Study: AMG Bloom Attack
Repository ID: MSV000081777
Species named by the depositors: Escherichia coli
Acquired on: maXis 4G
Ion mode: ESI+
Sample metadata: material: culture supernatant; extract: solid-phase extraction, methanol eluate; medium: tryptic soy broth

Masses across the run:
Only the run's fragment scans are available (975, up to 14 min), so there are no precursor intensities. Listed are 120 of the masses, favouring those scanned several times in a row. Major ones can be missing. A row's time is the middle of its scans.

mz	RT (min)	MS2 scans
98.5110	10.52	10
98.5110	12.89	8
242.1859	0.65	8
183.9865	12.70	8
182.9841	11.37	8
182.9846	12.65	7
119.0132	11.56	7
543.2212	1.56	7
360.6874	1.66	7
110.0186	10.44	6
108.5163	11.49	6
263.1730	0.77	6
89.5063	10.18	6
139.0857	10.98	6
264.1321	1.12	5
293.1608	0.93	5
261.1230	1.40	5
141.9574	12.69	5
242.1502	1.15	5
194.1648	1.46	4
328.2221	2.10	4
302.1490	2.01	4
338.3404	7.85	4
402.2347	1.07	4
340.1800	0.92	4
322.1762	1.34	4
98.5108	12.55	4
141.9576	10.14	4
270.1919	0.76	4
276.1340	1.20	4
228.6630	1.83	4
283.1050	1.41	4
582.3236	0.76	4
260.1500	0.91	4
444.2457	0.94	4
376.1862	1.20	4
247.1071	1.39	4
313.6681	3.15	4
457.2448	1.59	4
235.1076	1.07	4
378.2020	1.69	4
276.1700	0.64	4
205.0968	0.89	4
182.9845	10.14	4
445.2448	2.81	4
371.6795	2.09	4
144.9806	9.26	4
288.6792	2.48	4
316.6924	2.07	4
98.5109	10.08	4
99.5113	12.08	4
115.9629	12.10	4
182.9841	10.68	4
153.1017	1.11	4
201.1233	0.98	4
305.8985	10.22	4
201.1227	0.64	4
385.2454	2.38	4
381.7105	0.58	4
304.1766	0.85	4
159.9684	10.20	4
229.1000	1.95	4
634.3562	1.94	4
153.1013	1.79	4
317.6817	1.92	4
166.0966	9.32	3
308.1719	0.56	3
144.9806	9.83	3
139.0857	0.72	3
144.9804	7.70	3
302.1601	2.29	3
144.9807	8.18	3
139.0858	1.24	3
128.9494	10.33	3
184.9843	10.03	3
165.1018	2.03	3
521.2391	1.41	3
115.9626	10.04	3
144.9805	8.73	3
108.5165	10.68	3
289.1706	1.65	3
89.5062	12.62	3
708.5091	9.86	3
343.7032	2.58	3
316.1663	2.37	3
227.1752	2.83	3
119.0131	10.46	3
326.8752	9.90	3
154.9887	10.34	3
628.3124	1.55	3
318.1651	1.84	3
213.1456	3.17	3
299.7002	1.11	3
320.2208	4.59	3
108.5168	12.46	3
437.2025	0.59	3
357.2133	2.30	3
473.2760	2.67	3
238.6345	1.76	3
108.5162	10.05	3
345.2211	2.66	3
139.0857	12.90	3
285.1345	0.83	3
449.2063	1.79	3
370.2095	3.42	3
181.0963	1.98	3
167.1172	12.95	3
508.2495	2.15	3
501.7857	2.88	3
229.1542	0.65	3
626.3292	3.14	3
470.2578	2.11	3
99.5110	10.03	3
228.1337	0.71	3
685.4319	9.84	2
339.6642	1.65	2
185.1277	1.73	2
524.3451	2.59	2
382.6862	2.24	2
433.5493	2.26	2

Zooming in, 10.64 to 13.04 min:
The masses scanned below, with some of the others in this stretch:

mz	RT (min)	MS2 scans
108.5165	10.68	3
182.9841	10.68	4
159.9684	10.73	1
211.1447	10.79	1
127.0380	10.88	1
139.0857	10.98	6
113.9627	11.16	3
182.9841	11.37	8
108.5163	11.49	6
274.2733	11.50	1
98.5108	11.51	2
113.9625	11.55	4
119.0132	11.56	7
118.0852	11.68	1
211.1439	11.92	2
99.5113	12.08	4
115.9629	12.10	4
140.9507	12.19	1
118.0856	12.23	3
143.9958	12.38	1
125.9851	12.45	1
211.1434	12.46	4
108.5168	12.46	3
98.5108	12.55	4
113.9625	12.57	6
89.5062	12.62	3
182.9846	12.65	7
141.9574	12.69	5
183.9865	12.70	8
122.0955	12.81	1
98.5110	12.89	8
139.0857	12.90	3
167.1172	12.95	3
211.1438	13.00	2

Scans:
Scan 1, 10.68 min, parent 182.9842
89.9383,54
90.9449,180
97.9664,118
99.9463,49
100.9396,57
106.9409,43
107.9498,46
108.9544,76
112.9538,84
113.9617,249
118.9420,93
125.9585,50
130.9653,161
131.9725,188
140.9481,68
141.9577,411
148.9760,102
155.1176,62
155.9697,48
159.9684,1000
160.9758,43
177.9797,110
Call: Reads as inorganic or metal-containing ion.

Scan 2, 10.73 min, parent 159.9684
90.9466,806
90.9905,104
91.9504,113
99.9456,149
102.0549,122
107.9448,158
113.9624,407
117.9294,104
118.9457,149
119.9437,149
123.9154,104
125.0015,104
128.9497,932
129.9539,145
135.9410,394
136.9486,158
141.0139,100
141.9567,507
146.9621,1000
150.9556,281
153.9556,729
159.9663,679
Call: Reads as inorganic or metal-containing ion.

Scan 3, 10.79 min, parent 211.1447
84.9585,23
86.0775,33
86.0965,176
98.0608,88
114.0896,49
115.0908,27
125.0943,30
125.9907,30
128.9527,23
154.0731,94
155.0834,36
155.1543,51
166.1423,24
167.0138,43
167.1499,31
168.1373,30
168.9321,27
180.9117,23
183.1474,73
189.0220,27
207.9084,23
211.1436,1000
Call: [M+H]+ of C11H18N2O2; a weak lead is Cyclo(proline-leucine), CC(C)CC1NC(=O)C2CCCN2C1=O or something close to it.
Peaks:
211.1436 C11H19N2O2+ precursor
183.1474 C10H19N2O+
168.1373 C10H18NO+
155.1543 C9H19N2+
125.0943 C8H13O+
114.0896 C6H12NO+
98.0608 C5H8NO+
86.0965 C5H12N+

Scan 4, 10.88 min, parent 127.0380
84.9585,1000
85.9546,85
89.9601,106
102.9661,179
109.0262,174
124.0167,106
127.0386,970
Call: Reads as inorganic or metal-containing ion.

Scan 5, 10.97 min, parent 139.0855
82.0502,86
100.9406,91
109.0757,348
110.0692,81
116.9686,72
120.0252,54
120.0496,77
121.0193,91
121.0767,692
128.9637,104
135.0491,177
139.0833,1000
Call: Neutral losses: CH2O to 109.0757. Tentative formulas, best first: C7H11N2O+ 0.80. If right, neutral C7H10N2O, [M+H]+. Assuming C7H11N2O+: assigned product ions: 121.0767 C7H9N2+, 109.0757 C6H9N2+. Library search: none.

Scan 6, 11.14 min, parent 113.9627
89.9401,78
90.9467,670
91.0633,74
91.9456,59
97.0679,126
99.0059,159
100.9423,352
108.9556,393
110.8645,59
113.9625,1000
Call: Reads as inorganic or metal-containing ion.

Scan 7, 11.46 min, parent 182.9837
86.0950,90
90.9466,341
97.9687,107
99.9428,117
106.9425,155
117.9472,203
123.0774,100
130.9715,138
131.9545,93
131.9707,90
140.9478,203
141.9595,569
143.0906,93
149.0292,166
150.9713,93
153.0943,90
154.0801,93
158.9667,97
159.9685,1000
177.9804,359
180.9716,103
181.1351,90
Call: Reads as inorganic or metal-containing ion. A better scan would help confirm this.

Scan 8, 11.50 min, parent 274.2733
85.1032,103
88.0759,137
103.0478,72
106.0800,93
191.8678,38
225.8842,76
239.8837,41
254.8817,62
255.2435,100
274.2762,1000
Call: Best ion formula, uncertain: C16H36NO2+.

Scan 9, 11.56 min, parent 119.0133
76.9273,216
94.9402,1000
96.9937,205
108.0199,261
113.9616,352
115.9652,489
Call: Reads as inorganic or metal-containing ion.

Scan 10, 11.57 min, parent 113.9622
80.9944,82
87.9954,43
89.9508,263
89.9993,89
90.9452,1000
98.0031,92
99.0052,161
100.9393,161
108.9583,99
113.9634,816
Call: Reads as inorganic or metal-containing ion.

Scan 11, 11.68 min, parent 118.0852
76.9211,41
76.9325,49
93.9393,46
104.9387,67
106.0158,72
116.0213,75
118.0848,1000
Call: Best ion formula, uncertain: C5H12NO2+. A better scan would help confirm this.

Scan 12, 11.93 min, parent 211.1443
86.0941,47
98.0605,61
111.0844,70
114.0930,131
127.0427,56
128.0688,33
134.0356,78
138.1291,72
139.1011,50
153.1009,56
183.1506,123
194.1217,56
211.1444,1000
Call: The ion is C11H19N2O2+.

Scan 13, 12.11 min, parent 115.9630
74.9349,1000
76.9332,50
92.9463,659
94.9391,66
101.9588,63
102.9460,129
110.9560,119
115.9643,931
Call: Reads as inorganic or metal-containing ion.

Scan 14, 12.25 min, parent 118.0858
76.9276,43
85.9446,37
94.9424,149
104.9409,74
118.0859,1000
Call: The ion is C5H12NO2+. A better scan would help confirm this.

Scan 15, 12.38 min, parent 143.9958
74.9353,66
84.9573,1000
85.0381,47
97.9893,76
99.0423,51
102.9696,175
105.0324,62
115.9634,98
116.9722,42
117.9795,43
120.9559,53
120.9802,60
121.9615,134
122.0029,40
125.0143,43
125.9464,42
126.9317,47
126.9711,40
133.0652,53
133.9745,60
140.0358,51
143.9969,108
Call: Reads as inorganic or metal-containing ion.

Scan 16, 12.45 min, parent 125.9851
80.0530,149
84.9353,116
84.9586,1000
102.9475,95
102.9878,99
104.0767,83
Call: Reads as inorganic or metal-containing ion.

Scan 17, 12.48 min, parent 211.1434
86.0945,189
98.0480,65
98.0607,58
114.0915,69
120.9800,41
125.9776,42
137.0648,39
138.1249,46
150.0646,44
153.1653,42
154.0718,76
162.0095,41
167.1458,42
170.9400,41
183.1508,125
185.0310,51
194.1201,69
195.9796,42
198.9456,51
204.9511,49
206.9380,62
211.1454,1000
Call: Best ion formula, uncertain: C11H19N2O2+.

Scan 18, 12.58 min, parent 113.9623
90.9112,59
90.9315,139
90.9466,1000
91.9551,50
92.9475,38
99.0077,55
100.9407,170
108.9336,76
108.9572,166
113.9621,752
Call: Reads as inorganic or metal-containing ion. A better scan would help confirm this.

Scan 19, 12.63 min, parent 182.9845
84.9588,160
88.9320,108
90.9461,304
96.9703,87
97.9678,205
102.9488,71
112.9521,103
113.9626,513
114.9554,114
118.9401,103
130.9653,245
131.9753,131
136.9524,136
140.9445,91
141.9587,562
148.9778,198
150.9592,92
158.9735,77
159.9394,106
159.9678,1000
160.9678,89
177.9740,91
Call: Reads as inorganic or metal-containing ion.

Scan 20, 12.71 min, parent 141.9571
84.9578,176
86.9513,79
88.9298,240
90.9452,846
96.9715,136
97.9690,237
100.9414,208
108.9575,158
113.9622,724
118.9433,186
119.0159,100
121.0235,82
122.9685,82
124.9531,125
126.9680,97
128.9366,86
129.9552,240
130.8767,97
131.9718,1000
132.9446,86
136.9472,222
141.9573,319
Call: Reads as inorganic or metal-containing ion.

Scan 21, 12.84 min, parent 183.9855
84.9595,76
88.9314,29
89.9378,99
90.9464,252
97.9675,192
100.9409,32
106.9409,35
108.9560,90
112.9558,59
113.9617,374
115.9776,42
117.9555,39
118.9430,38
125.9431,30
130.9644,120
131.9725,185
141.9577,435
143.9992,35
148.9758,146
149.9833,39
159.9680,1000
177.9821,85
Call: Reads as inorganic or metal-containing ion.

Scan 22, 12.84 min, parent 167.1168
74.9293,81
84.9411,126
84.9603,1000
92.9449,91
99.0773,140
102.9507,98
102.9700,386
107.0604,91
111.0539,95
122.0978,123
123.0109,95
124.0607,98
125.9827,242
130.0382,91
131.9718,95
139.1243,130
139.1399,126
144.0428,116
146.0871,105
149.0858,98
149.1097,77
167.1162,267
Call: Best ion formula, uncertain: C9H15N2O+. A better scan would help confirm this. Much of the strong signal is not assigned to this ion.

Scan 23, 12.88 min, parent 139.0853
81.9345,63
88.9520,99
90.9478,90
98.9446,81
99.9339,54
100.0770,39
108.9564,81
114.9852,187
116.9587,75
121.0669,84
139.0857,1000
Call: Best ion formula, uncertain: C7H11N2O+. A better scan would help confirm this.

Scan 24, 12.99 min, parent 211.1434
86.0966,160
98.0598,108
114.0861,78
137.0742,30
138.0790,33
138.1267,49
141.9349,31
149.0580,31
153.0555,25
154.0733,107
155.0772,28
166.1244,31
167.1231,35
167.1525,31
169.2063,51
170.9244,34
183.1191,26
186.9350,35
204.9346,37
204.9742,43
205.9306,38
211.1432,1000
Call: [M+H]+ of C11H18N2O2; a weak lead is Cyclo(proline-leucine), CC(C)CC1NC(=O)C2CCCN2C1=O or something close to it.

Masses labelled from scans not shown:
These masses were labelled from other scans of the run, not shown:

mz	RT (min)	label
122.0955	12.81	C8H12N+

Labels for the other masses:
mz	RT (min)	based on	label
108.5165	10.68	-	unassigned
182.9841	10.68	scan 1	probably an inorganic or metal-containing ion
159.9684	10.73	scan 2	probably an inorganic or metal-containing ion
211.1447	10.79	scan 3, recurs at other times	tentatively Cyclo(proline-leucine) or an isomer, C11H18N2O2 [M+H]+ (perhaps background, or a peak's tail)
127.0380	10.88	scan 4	probably an inorganic or metal-containing ion
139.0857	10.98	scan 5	unassigned
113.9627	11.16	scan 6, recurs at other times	probably an inorganic or metal-containing ion (perhaps background, or a peak's tail)
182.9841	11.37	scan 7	probably an inorganic or metal-containing ion
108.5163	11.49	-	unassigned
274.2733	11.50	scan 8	tentatively C16H36NO2+
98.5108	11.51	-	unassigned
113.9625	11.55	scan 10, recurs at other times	probably an inorganic or metal-containing ion (perhaps background, or a peak's tail)
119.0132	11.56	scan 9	probably an inorganic or metal-containing ion
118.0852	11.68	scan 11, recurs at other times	tentatively C5H12NO2+ (perhaps background, or a peak's tail)
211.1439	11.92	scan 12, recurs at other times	probably C11H19N2O2+ (perhaps background, or a peak's tail)
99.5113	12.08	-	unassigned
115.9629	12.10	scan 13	probably an inorganic or metal-containing ion
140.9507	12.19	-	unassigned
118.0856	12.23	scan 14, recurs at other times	probably C5H12NO2+ (perhaps background, or a peak's tail)
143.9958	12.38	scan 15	probably an inorganic or metal-containing ion
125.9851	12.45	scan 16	probably an inorganic or metal-containing ion
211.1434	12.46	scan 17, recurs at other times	tentatively C11H19N2O2+ (perhaps background, or a peak's tail)
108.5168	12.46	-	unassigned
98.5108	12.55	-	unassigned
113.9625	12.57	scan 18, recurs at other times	probably an inorganic or metal-containing ion (perhaps background, or a peak's tail)
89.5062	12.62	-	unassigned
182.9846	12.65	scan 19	probably an inorganic or metal-containing ion
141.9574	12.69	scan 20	probably an inorganic or metal-containing ion
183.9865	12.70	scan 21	probably an inorganic or metal-containing ion
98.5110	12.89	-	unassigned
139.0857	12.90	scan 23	tentatively C7H11N2O+
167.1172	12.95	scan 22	tentatively C9H15N2O+ (the spectrum may be mixed)
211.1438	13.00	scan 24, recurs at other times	tentatively Cyclo(proline-leucine) or an isomer, C11H18N2O2 [M+H]+ (perhaps background, or a peak's tail)